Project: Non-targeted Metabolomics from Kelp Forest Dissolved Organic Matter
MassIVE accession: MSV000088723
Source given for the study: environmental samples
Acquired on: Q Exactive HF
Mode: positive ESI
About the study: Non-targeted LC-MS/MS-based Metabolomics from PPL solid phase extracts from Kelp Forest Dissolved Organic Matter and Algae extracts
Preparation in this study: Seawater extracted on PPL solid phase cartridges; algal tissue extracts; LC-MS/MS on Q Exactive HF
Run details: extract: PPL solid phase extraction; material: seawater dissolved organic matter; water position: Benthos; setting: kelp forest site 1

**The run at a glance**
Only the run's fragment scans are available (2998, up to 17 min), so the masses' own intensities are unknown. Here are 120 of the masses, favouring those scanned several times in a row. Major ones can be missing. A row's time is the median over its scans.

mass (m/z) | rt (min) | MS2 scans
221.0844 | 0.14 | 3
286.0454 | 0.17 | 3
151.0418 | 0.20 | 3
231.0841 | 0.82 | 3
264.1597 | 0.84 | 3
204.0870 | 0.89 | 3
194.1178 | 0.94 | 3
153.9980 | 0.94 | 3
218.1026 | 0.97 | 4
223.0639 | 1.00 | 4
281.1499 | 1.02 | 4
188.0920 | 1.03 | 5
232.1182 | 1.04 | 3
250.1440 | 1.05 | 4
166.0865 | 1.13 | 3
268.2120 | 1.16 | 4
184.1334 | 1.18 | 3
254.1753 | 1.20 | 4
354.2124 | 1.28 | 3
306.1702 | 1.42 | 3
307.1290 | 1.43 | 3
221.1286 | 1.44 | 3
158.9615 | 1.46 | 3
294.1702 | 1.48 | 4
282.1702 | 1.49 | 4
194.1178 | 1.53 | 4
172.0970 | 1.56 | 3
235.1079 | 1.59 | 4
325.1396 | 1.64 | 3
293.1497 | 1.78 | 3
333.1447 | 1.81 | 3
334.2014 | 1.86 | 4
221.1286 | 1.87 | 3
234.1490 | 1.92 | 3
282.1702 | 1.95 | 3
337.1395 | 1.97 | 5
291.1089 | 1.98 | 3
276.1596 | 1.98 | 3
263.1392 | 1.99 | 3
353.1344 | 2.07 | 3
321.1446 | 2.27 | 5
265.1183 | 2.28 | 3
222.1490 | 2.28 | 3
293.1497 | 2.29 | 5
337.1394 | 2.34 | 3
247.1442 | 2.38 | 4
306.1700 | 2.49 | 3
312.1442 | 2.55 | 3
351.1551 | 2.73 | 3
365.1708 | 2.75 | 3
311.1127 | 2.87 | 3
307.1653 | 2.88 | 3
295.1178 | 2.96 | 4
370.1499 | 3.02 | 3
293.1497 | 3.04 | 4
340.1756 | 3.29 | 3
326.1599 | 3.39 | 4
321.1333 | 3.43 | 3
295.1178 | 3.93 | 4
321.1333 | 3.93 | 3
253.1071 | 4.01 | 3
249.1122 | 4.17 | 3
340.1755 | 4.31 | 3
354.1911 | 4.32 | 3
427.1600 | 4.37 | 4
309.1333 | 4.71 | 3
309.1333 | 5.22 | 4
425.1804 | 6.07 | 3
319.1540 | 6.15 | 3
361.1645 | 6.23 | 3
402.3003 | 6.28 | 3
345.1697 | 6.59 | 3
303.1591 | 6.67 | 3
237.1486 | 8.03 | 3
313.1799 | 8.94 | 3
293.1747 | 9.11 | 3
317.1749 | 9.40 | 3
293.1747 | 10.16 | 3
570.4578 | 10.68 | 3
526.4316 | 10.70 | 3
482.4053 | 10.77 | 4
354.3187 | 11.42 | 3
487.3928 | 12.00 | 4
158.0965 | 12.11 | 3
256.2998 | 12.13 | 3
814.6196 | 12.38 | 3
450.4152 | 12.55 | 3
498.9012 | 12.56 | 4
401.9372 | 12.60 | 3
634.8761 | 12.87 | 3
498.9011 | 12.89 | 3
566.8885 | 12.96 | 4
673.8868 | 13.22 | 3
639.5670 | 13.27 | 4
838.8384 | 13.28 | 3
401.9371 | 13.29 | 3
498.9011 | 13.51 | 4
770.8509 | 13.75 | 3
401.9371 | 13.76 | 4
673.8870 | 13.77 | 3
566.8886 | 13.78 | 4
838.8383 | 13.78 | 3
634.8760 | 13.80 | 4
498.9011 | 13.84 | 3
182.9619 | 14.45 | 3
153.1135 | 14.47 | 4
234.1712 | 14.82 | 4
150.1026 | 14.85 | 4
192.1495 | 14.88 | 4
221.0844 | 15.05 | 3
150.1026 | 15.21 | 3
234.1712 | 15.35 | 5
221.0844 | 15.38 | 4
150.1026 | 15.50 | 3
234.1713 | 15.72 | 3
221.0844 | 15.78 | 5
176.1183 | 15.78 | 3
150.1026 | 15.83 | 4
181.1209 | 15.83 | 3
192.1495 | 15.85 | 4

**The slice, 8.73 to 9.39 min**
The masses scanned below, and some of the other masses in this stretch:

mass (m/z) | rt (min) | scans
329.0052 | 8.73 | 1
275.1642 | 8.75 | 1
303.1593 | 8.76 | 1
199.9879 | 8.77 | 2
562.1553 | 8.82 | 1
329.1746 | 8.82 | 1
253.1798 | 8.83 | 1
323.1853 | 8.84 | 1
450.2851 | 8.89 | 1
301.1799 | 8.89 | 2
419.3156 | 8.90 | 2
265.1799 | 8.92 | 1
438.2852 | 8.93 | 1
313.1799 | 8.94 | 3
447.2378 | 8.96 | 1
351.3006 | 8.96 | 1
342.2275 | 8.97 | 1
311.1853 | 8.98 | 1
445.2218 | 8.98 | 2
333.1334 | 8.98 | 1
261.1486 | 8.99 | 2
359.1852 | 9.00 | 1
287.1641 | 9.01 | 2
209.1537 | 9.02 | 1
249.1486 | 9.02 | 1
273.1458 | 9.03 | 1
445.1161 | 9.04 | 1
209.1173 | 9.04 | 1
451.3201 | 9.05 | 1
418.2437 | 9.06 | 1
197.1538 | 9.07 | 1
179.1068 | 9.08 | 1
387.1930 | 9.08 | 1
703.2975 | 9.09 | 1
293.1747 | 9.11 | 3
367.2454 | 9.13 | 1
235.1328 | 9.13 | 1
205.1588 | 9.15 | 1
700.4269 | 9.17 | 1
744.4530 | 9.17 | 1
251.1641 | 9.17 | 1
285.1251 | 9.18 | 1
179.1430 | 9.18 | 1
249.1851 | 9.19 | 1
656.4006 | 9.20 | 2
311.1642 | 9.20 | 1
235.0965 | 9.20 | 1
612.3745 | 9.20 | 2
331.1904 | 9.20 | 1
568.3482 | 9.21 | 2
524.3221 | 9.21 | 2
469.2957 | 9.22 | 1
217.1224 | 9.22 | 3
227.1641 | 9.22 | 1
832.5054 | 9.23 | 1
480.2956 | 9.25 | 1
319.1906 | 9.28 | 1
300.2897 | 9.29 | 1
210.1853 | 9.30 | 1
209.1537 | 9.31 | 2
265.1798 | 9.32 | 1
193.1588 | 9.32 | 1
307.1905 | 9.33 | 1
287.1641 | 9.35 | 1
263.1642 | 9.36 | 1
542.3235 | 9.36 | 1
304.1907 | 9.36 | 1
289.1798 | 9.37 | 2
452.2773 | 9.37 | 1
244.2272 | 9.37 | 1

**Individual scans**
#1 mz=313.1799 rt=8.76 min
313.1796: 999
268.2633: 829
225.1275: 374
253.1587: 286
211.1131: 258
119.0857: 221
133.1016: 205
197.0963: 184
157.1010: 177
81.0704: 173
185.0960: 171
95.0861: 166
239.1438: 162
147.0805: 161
Ion formula C20H25O3+; adduct and structure open.
Peak assignments:
- 81.0704 C6H9+
- 95.0861 C7H11+
- 119.0857 C9H11+ loss of C11H14O3
- 133.1016 C10H13+ loss of C10H12O3
- 147.0805 C10H11O+ loss of C10H14O2
- 157.1010 C12H13+ loss of C8H12O3
- 185.0960 C13H13O+ loss of C7H12O2
- 197.0963 C14H13O+ loss of C6H12O2
- 211.1131 C15H15O+ loss of C5H10O2
- 225.1275 C16H17O+ loss of C4H8O2
- 239.1438 C17H19O+ loss of C3H6O2
- 253.1587 C18H21O+ loss of C2H4O2
- 313.1796 C20H25O3+ precursor

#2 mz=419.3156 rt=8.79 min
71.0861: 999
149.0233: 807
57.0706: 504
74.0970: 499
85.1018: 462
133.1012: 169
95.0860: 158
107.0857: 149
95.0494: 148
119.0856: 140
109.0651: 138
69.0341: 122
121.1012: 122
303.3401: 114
Ion C26H43O4+, likely [M+H]+ of C26H42O4; structure open. Likely class: Benzene and substituted derivatives.
Peak assignments:
- 57.0706 C4H9+
- 69.0341 C4H5O+
- 71.0861 C5H11+
- 85.1018 C6H13+
- 95.0494 C6H7O+
- 95.0860 C7H11+
- 107.0857 C8H11+
- 109.0651 C7H9O+
- 119.0856 C9H11+
- 121.1012 C9H13+
- 133.1012 C10H13+
- 149.0233 C8H5O3+

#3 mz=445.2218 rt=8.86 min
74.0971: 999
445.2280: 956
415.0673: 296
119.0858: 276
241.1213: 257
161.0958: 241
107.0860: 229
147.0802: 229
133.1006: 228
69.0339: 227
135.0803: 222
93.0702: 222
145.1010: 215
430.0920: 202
Ion formula probably C25H33O7+.
Peak assignments:
- 69.0339 C4H5O+
- 93.0702 C7H9+
- 107.0860 C8H11+
- 119.0858 C9H11+
- 133.1006 C10H13+
- 135.0803 C9H11O+
- 145.1010 C11H13+
- 147.0802 C10H11O+
- 161.0958 C11H13O+
- 445.2280 C25H33O7+ precursor

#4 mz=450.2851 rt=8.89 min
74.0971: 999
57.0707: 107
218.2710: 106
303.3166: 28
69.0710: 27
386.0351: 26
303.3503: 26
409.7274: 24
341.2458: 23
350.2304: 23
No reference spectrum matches. Ranked ion formulas (unconfirmed): C25H40NO6+ 0.18. Small ions: 74.0971 C4H12N+.

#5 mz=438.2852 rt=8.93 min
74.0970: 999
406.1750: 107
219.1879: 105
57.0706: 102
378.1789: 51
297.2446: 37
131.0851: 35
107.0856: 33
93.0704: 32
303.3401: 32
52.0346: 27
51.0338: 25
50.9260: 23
Ion formula probably C24H40NO6+.
Peak assignments:
- 57.0706 C4H9+
- 74.0970 C4H12N+

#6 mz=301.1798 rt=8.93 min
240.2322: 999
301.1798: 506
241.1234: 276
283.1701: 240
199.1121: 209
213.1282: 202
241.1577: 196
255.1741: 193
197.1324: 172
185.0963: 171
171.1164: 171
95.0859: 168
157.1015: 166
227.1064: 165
Ion formula C19H25O3+; adduct and structure open.
Peak assignments:
- 95.0859 C7H11+
- 157.1015 C12H13+ loss of C7H12O3
- 171.1164 C13H15+ loss of C6H10O3
- 185.0963 C13H13O+ loss of C6H12O2
- 197.1324 C15H17+ loss of C4H8O3
- 199.1121 C14H15O+ loss of C5H10O2
- 213.1282 C15H17O+ loss of C4H8O2
- 227.1064 C15H15O2+ loss of C4H10O
- 241.1234 C16H17O2+ loss of C3H8O
- 255.1741 C18H23O+ loss of CH2O2
- 283.1701 C19H23O2+ loss of H2O
- 301.1798 C19H25O3+ precursor

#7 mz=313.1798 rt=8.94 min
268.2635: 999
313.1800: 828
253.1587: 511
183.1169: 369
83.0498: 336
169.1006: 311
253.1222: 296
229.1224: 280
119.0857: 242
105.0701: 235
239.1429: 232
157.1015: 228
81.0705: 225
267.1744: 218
Ion formula C20H25O3+; adduct and structure open.
Peak assignments:
- 81.0705 C6H9+
- 83.0498 C5H7O+
- 105.0701 C8H9+
- 119.0857 C9H11+ loss of C11H14O3
- 157.1015 C12H13+ loss of C8H12O3
- 169.1006 C13H13+ loss of C7H12O3
- 183.1169 C14H15+ loss of C6H10O3
- 229.1224 C15H17O2+ loss of C5H8O
- 239.1429 C17H19O+ loss of C3H6O2
- 253.1222 C17H17O2+ loss of C3H8O
- 253.1587 C18H21O+ loss of C2H4O2
- 267.1744 C19H23O+ loss of CH2O2
- 313.1800 C20H25O3+ precursor

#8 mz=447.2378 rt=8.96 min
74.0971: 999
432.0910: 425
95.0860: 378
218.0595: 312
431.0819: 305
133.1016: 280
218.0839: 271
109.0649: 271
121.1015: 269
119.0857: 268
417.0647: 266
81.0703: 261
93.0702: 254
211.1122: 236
Ion formula C25H35O7+; adduct and structure open.
Peak assignments:
- 81.0703 C6H9+
- 93.0702 C7H9+
- 95.0860 C7H11+
- 109.0649 C7H9O+
- 119.0857 C9H11+
- 121.1015 C9H13+
- 133.1016 C10H13+
- 211.1122 C15H15O+

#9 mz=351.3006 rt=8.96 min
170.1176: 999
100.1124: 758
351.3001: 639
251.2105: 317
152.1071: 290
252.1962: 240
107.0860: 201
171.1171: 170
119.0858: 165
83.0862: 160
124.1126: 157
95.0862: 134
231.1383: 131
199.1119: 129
Ion C21H39N2O2+, likely [M+H]+ of C21H38N2O2; structure open.
Peak assignments:
- 83.0862 C6H11+
- 95.0862 C7H11+
- 100.1124 C6H14N+
- 107.0860 C8H11+
- 119.0858 C9H11+
- 124.1126 C8H14N+
- 152.1071 C9H14NO+ loss of C12H25NO
- 170.1176 C9H16NO2+ loss of C12H23N
- 171.1171 C13H15+
- 252.1962 C15H26NO2+ loss of C6H13N
- 351.3001 C21H39N2O2+ precursor
Chance of each structure for C21H38N2O2 [M+H]+:
- 0.36 N,N'-dicyclohexylnonanediamide, O=C(CCCCCCCC(=O)NC1CCCCC1)NC1CCCCC1
- 0.64 not listed

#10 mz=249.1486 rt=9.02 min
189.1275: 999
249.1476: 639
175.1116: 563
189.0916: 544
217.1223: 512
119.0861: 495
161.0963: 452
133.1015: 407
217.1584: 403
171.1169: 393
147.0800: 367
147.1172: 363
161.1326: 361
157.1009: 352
Ion formula C15H21O3+; adduct and structure open.
Peak assignments:
- 119.0861 C9H11+ loss of C6H10O3
- 133.1015 C10H13+ loss of C5H8O3
- 147.0800 C10H11O+ loss of C5H10O2
- 147.1172 C11H15+ loss of C4H6O3
- 157.1009 C12H13+ loss of C3H8O3
- 161.0963 C11H13O+ loss of C4H8O2
- 161.1326 C12H17+ loss of C3H4O3
- 171.1169 C13H15+ loss of C2H6O3
- 175.1116 C12H15O+ loss of C3H6O2
- 189.0916 C12H13O2+ loss of C3H8O
- 189.1275 C13H17O+ loss of C2H4O2
- 217.1223 C14H17O2+ loss of CH4O
- 249.1476 C15H21O3+ precursor

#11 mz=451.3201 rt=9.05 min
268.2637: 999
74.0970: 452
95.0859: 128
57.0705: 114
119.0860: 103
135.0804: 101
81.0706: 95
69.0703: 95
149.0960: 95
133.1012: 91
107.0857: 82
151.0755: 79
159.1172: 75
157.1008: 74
Tentatively CCCCCCCCCCCCCC(=O)NCCC[N+](C)(C)CC(O)CS(=O)(=O)[O-] or a related isomer (C22H46N2O5S, [M+H]+).
Peak assignments:
- 57.0705 C4H9+
- 69.0703 C5H9+
- 74.0970 C4H12N+
- 81.0706 C6H9+
- 95.0859 C7H11+
- 107.0857 C8H11+
- 119.0860 C9H11+
- 133.1012 C10H13+
- 135.0804 C9H11O+
- 149.0960 C10H13O+
- 151.0755 C9H11O2+
- 157.1008 C12H13+
- 159.1172 C12H15+
- 268.2637 C17H34NO+ loss of C5H13NO4S

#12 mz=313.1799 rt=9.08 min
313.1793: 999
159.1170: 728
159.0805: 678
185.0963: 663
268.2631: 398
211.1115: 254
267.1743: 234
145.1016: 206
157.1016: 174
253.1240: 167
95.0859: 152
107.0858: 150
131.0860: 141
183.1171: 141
Ion formula C20H25O3+; adduct and structure open.
Peak assignments:
- 95.0859 C7H11+
- 107.0858 C8H11+
- 131.0860 C10H11+ loss of C10H14O3
- 145.1016 C11H13+ loss of C9H12O3
- 157.1016 C12H13+ loss of C8H12O3
- 159.0805 C11H11O+ loss of C9H14O2
- 159.1170 C12H15+ loss of C8H10O3
- 183.1171 C14H15+ loss of C6H10O3
- 185.0963 C13H13O+ loss of C7H12O2
- 211.1115 C15H15O+ loss of C5H10O2
- 267.1743 C19H23O+ loss of CH2O2
- 313.1793 C20H25O3+ precursor

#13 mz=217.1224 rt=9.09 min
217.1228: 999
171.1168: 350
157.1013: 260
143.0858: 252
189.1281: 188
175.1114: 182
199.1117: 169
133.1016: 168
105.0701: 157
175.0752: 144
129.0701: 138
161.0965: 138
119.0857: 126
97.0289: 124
Ion formula C14H17O2+; adduct and structure open.
Peak assignments:
- 97.0289 C5H5O2+ loss of C9H12
- 105.0701 C8H9+ loss of C6H8O2
- 119.0857 C9H11+ loss of C5H6O2
- 129.0701 C10H9+ loss of C4H8O2
- 133.1016 C10H13+ loss of C4H4O2
- 143.0858 C11H11+ loss of C3H6O2
- 157.1013 C12H13+ loss of C2H4O2
- 161.0965 C11H13O+ loss of C3H4O
- 171.1168 C13H15+ loss of CH2O2
- 175.0752 C11H11O2+ loss of C3H6
- 175.1114 C12H15O+ loss of C2H2O
- 189.1281 C13H17O+ loss of CO
- 199.1117 C14H15O+ loss of H2O
- 217.1228 C14H17O2+ precursor

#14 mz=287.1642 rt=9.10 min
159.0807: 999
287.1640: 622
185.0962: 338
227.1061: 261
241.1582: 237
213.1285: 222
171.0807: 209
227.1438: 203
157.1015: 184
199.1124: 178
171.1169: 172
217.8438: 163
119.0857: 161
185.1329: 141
Ion formula C18H23O3+; adduct and structure open. Likely class: Prenol lipids.
Peak assignments:
- 119.0857 C9H11+ loss of C9H12O3
- 157.1015 C12H13+ loss of C6H10O3
- 159.0807 C11H11O+ loss of C7H12O2
- 171.0807 C12H11O+ loss of C6H12O2
- 171.1169 C13H15+ loss of C5H8O3
- 185.0962 C13H13O+ loss of C5H10O2
- 185.1329 C14H17+ loss of C4H6O3
- 199.1124 C14H15O+ loss of C4H8O2
- 213.1285 C15H17O+ loss of C3H6O2
- 227.1438 C16H19O+ loss of C2H4O2
- 287.1640 C18H23O3+ precursor

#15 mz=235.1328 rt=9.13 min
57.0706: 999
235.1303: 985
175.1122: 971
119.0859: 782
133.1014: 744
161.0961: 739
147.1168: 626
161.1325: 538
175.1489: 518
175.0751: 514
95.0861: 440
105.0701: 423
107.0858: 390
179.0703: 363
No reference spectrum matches. No confident formula. Mass differences fit C4H8 to 179.0703, C2H4O2 to 175.1122, C2H2O3 to 161.1325. Small ions: 161.1325 C12H17+, 161.0961 C11H13O+, 147.1168 C11H15+, 133.1014 C10H13+, 119.0859 C9H11+, 107.0858 C8H11+, 105.0701 C8H9+, 95.0861 C7H11+.

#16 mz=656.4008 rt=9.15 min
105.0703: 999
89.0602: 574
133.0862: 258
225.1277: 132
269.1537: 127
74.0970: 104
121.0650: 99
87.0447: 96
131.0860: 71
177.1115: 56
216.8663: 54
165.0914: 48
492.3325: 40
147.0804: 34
Ion C34H58NO11+, likely [M+NH4]+ of C34H54O11; structure open.
Peak assignments:
- 87.0447 C4H7O2+
- 89.0602 C4H9O2+
- 105.0703 C8H9+
- 121.0650 C8H9O+
- 131.0860 C10H11+
- 133.0862 C6H13O3+
- 165.0914 C10H13O2+
- 225.1277 C16H17O+
- 269.1537 C18H21O2+
- 492.3325 C28H46NO6+ loss of C6H12O5
Chance of each structure for C34H54O11 [M+NH4]+:
- 0.08 CC(c1ccccc1)c1ccc(OCCOCCOCCOCCOCCOCCOCCOCCOCCOCCO)cc1 (in silico)
- 0.03 CC(c1ccccc1)c1ccccc1OCCOCCOCCOCCOCCOCCOCCOCCOCCOCCO (in silico)
- 0.89 not listed

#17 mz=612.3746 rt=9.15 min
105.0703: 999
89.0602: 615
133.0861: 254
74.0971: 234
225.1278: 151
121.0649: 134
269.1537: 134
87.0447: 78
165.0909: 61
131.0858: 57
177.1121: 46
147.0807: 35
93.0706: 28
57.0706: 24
Ion formula C32H54NO10+; adduct and structure open.
Peak assignments:
- 87.0447 C4H7O2+
- 89.0602 C4H9O2+
- 105.0703 C8H9+
- 121.0649 C8H9O+
- 131.0858 C10H11+
- 133.0861 C6H13O3+
- 165.0909 C10H13O2+
- 177.1121 C8H17O4+
- 225.1278 C16H17O+
- 269.1537 C18H21O2+

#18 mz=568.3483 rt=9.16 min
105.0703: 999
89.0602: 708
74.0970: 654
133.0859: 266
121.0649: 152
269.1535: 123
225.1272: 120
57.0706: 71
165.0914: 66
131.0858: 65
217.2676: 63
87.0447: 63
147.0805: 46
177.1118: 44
Ion formula probably C30H50NO9+. A better scan would help confirm this.
Peak assignments:
- 57.0706 C4H9+
- 87.0447 C4H7O2+
- 89.0602 C4H9O2+
- 105.0703 C8H9+
- 121.0649 C8H9O+
- 131.0858 C10H11+
- 133.0859 C6H13O3+
- 147.0805 C10H11O+
- 165.0914 C10H13O2+
- 177.1118 C8H17O4+
- 225.1272 C16H17O+
- 269.1535 C18H21O2+

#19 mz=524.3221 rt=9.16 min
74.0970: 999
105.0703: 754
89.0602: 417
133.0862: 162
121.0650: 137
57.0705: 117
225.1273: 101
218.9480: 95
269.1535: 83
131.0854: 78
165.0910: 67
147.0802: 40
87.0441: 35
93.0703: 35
Ion formula probably C28H46NO8+.
Peak assignments:
- 57.0705 C4H9+
- 105.0703 C8H9+
- 121.0650 C8H9O+
- 131.0854 C10H11+
- 165.0910 C10H13O2+
- 225.1273 C16H17O+
- 269.1535 C18H21O2+

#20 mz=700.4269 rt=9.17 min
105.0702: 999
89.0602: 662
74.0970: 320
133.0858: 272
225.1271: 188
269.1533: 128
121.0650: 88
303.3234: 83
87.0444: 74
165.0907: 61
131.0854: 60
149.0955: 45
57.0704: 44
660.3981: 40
Ion formula probably C36H62NO12+.
Peak assignments:
- 57.0704 C4H9+
- 87.0444 C4H7O2+
- 89.0602 C4H9O2+
- 105.0702 C8H9+
- 121.0650 C8H9O+
- 131.0854 C10H11+
- 133.0858 C6H13O3+
- 149.0955 C10H13O+
- 165.0907 C10H13O2+
- 225.1271 C16H17O+
- 269.1533 C18H21O2+

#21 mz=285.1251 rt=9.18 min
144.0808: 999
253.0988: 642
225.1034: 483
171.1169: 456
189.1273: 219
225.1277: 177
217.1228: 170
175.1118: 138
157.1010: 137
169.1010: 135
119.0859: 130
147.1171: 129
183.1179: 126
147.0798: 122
Ion formula probably C15H22ClO3+.
Peak assignments:
- 119.0859 C9H11+ loss of C6H11ClO3
- 147.1171 C11H15+ loss of C4H7ClO3
- 157.1010 C12H13+
- 169.1010 C13H13+
- 171.1169 C13H15+
- 175.1118 C12H15O+ loss of C3H7ClO2
- 183.1179 C14H15+
- 189.1273 C13H17O+ loss of C2H5ClO2
- 217.1228 C14H17O2+
- 253.0988 C14H18ClO2+ loss of CH4O

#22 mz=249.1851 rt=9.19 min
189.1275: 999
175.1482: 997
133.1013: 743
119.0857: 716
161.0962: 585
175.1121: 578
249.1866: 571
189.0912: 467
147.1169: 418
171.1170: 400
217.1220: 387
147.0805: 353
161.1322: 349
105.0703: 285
Ion formula C16H25O2+; adduct and structure open.
Peak assignments:
- 105.0703 C8H9+ loss of C8H16O2
- 119.0857 C9H11+ loss of C7H14O2
- 133.1013 C10H13+ loss of C6H12O2
- 147.0805 C10H11O+ loss of C6H14O
- 147.1169 C11H15+ loss of C5H10O2
- 161.0962 C11H13O+ loss of C5H12O
- 161.1322 C12H17+ loss of C4H8O2
- 171.1170 C13H15+
- 175.1121 C12H15O+ loss of C4H10O
- 175.1482 C13H19+ loss of C3H6O2
- 189.1275 C13H17O+ loss of C3H8O
- 249.1866 C16H25O2+ precursor

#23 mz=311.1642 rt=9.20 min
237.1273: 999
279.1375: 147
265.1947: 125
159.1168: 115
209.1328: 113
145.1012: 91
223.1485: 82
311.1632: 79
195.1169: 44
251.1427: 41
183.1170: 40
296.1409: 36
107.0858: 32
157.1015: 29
Ion formula C20H23O3+; adduct and structure open.
Peak assignments:
- 145.1012 C11H13+ loss of C9H10O3
- 159.1168 C12H15+ loss of C8H8O3
- 183.1170 C14H15+ loss of C6H8O3
- 195.1169 C15H15+ loss of C5H8O3
- 209.1328 C16H17+ loss of C4H6O3
- 223.1485 C17H19+ loss of C3H4O3
- 237.1273 C17H17O+ loss of C3H6O2
- 251.1427 C18H19O+ loss of C2H4O2
- 311.1632 C20H23O3+ precursor

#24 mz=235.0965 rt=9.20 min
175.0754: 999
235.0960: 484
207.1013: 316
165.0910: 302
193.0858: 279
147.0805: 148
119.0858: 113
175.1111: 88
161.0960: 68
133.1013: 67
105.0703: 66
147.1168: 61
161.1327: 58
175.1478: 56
Ion formula C13H15O4+; adduct and structure open.
Peak assignments:
- 105.0703 C8H9+ loss of C5H6O4
- 119.0858 C9H11+ loss of C4H4O4
- 133.1013 C10H13+ loss of C3H2O4
- 147.0805 C10H11O+ loss of C3H4O3
- 147.1168 C11H15+ loss of C2O4
- 161.0960 C11H13O+ loss of C2H2O3
- 165.0910 C10H13O2+ loss of C3H2O2
- 175.0754 C11H11O2+ loss of C2H4O2
- 193.0858 C11H13O3+ loss of C2H2O
- 207.1013 C12H15O3+ loss of CO
- 235.0960 C13H15O4+ precursor

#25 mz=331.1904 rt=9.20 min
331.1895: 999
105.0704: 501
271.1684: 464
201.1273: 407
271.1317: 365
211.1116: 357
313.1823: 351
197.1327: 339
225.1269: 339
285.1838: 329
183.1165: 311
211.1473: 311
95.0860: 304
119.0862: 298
Ion formula C20H27O4+; adduct and structure open.
Peak assignments:
- 95.0860 C7H11+
- 105.0704 C8H9+
- 119.0862 C9H11+
- 183.1165 C14H15+ loss of C6H12O4
- 197.1327 C15H17+ loss of C5H10O4
- 201.1273 C14H17O+ loss of C6H10O3
- 211.1116 C15H15O+ loss of C5H12O3
- 331.1895 C20H27O4+ precursor

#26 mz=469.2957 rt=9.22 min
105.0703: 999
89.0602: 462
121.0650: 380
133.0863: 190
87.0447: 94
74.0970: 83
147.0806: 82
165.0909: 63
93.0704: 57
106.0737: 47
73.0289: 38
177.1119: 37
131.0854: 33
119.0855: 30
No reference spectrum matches. No confident formula. Small ions: 133.0863 C6H13O3+, 121.0650 C8H9O+, 105.0703 C8H9+, 93.0704 C7H9+, 89.0602 C4H9O2+, 87.0447 C4H7O2+, 74.0970 C4H12N+.

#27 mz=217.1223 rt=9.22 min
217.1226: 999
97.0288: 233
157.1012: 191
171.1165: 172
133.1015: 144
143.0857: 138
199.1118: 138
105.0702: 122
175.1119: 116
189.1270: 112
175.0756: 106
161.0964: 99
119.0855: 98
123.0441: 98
Ion formula C14H17O2+; adduct and structure open.
Peak assignments:
- 97.0288 C5H5O2+ loss of C9H12
- 105.0702 C8H9+ loss of C6H8O2
- 119.0855 C9H11+ loss of C5H6O2
- 123.0441 C7H7O2+ loss of C7H10
- 133.1015 C10H13+ loss of C4H4O2
- 143.0857 C11H11+ loss of C3H6O2
- 157.1012 C12H13+ loss of C2H4O2
- 161.0964 C11H13O+ loss of C3H4O
- 171.1165 C13H15+ loss of CH2O2
- 175.0756 C11H11O2+ loss of C3H6
- 175.1119 C12H15O+ loss of C2H2O
- 189.1270 C13H17O+ loss of CO
- 199.1118 C14H15O+ loss of H2O
- 217.1226 C14H17O2+ precursor

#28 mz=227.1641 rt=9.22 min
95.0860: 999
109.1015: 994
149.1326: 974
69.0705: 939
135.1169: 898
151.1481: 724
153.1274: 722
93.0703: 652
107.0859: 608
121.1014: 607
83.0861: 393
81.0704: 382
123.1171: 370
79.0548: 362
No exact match. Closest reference: MG 16:1 ([M+H-H2O]+ 311.2581), shifted by -84.0939 (-C6H12). Ion formula C13H23O3+. The formula is firmer than the structure.
Peak assignments:
- 69.0705 C5H9+ loss of C8H14O3
- 79.0548 C6H7+ loss of C7H16O3
- 81.0704 C6H9+ loss of C7H14O3
- 83.0861 C6H11+ loss of C7H12O3
- 93.0703 C7H9+ loss of C6H14O3
- 95.0860 C7H11+ loss of C6H12O3
- 107.0859 C8H11+ loss of C5H12O3
- 109.1015 C8H13+ loss of C5H10O3
- 121.1014 C9H13+ loss of C4H10O3
- 123.1171 C9H15+ loss of C4H8O3
- 135.1169 C10H15+ loss of C3H8O3
- 149.1326 C11H17+ loss of C2H6O3
- 151.1481 C11H19+ loss of C2H4O3
- 153.1274 C10H17O+ loss of C3H6O2

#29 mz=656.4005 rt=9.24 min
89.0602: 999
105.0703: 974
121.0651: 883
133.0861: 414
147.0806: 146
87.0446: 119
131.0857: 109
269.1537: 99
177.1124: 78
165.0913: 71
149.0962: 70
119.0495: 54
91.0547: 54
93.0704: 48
Ion C34H58NO11+, likely [M+NH4]+ of C34H54O11; structure open.
Peak assignments:
- 87.0446 C4H7O2+
- 89.0602 C4H9O2+
- 91.0547 C7H7+
- 93.0704 C7H9+
- 105.0703 C8H9+
- 119.0495 C8H7O+
- 121.0651 C8H9O+
- 131.0857 C10H11+
- 133.0861 C6H13O3+
- 147.0806 C10H11O+
- 149.0962 C10H13O+
- 165.0913 C10H13O2+
- 177.1124 C8H17O4+
- 269.1537 C18H21O2+
Chance of each structure for C34H54O11 [M+NH4]+:
- 0.08 CC(c1ccccc1)c1ccc(OCCOCCOCCOCCOCCOCCOCCOCCOCCOCCO)cc1 (in silico)
- 0.03 CC(c1ccccc1)c1ccccc1OCCOCCOCCOCCOCCOCCOCCOCCOCCOCCO (in silico)
- 0.89 not listed

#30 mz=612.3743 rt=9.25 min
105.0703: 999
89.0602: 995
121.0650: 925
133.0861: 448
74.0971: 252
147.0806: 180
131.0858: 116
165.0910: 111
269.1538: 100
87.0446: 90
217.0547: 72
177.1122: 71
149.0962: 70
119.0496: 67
Ion formula C32H54NO10+; adduct and structure open.
Peak assignments:
- 87.0446 C4H7O2+
- 89.0602 C4H9O2+
- 105.0703 C8H9+
- 119.0496 C8H7O+
- 121.0650 C8H9O+
- 131.0858 C10H11+
- 133.0861 C6H13O3+
- 147.0806 C10H11O+
- 149.0962 C10H13O+
- 165.0910 C10H13O2+
- 177.1122 C8H17O4+
- 269.1538 C18H21O2+

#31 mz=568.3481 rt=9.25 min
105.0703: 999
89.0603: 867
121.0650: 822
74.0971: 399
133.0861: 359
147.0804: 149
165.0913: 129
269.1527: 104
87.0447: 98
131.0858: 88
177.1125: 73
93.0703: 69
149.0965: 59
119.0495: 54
Ion formula C30H50NO9+; adduct and structure open.
Peak assignments:
- 87.0447 C4H7O2+
- 89.0603 C4H9O2+
- 93.0703 C7H9+
- 105.0703 C8H9+
- 119.0495 C8H7O+
- 121.0650 C8H9O+
- 131.0858 C10H11+
- 133.0861 C6H13O3+
- 147.0804 C10H11O+
- 149.0965 C10H13O+
- 165.0913 C10H13O2+
- 177.1125 C8H17O4+

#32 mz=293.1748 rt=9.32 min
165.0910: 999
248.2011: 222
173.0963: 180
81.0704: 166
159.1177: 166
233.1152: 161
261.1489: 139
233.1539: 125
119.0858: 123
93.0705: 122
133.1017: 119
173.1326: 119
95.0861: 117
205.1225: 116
Ion formula C17H25O4+; adduct and structure open.
Peak assignments:
- 81.0704 C6H9+
- 93.0705 C7H9+
- 95.0861 C7H11+ loss of C10H14O4
- 119.0858 C9H11+ loss of C8H14O4
- 133.1017 C10H13+ loss of C7H12O4
- 159.1177 C12H15+ loss of C5H10O4
- 165.0910 C10H13O2+ loss of C7H12O2
- 173.0963 C12H13O+ loss of C5H12O3
- 173.1326 C13H17+ loss of C4H8O4
- 205.1225 C13H17O2+ loss of C4H8O2
- 233.1539 C15H21O2+ loss of C2H4O2
- 261.1489 C16H21O3+ loss of CH4O

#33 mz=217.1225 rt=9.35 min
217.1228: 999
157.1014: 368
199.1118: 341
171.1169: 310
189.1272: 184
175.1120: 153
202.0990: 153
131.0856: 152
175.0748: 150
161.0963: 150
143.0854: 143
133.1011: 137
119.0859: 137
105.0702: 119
Ion formula C14H17O2+; adduct and structure open.
Peak assignments:
- 105.0702 C8H9+ loss of C6H8O2
- 119.0859 C9H11+ loss of C5H6O2
- 131.0856 C10H11+ loss of C4H6O2
- 133.1011 C10H13+ loss of C4H4O2
- 143.0854 C11H11+ loss of C3H6O2
- 157.1014 C12H13+ loss of C2H4O2
- 161.0963 C11H13O+ loss of C3H4O
- 171.1169 C13H15+ loss of CH2O2
- 175.0748 C11H11O2+ loss of C3H6
- 175.1120 C12H15O+ loss of C2H2O
- 189.1272 C13H17O+ loss of CO
- 199.1118 C14H15O+ loss of H2O
- 202.0990 C13H14O2+•
- 217.1228 C14H17O2+ precursor

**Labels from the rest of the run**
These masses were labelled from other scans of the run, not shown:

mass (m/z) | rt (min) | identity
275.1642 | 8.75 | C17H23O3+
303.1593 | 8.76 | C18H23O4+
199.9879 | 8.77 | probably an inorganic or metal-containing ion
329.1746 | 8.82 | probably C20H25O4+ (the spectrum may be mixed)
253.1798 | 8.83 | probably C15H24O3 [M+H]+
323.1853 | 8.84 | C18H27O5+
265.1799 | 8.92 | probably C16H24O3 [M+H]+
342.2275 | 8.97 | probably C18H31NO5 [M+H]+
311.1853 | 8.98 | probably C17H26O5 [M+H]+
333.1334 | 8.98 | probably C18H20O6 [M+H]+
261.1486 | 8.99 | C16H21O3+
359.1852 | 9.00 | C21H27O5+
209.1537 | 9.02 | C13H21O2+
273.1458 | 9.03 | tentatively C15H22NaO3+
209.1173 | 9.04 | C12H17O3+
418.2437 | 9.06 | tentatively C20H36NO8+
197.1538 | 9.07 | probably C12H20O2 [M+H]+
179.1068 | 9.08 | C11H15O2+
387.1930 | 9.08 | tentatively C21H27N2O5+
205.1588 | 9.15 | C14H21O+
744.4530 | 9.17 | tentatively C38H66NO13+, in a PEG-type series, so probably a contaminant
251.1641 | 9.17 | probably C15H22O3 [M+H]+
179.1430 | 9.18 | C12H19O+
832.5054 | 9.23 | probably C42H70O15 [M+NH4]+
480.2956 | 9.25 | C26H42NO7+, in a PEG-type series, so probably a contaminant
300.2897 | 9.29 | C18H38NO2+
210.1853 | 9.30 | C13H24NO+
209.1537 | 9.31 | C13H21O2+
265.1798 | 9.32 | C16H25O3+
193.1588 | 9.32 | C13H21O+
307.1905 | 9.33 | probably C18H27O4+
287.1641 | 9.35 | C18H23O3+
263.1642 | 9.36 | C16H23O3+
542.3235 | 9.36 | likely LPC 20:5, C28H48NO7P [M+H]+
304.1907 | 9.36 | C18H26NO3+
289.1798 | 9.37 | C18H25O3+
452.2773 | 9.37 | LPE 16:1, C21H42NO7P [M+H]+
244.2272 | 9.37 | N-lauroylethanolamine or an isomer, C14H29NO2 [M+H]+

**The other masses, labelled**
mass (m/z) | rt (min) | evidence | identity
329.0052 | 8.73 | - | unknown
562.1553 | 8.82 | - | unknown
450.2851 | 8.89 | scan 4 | unknown
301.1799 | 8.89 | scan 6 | C19H25O3+
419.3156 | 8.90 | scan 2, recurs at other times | probably C26H42O4 [M+H]+ (perhaps background, or a peak's tail)
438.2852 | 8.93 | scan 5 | tentatively C24H40NO6+
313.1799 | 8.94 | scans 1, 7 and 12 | C20H25O3+
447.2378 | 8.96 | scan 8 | C25H35O7+
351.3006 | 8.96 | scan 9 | probably C21H38N2O2 [M+H]+
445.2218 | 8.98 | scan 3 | tentatively C25H33O7+
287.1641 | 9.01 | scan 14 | C18H23O3+
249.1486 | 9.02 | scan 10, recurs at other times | C15H21O3+ (perhaps background, or a peak's tail)
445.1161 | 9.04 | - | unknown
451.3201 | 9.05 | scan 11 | tentatively CCCCCCCCCCCCCC(=O)NCCC[N+](C)(C)CC(O)CS(=O)(=O)[O-] or an isomer, C22H46N2O5S [M+H]+, usually a lab contaminant
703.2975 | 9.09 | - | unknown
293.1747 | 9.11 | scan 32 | C17H25O4+
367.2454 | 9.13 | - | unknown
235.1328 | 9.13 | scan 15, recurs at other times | unknown (perhaps background, or a peak's tail)
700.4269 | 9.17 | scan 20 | tentatively C36H62NO12+, in a PEG-type series, so probably a contaminant
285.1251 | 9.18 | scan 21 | tentatively C15H22ClO3+
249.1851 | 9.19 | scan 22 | C16H25O2+
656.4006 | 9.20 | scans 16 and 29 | probably C34H54O11 [M+NH4]+, in a PEG-type series, so probably a contaminant
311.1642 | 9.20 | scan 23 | C20H23O3+
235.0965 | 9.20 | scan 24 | C13H15O4+
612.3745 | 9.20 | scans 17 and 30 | C32H54NO10+, in a PEG-type series, so probably a contaminant
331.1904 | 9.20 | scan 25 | C20H27O4+
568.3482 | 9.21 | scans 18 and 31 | tentatively C30H50NO9+, in a PEG-type series, so probably a contaminant
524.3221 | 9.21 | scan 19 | tentatively C28H46NO8+, in a PEG-type series, so probably a contaminant
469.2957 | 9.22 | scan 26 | unknown
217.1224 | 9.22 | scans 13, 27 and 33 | C14H17O2+
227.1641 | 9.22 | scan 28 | C13H23O3+
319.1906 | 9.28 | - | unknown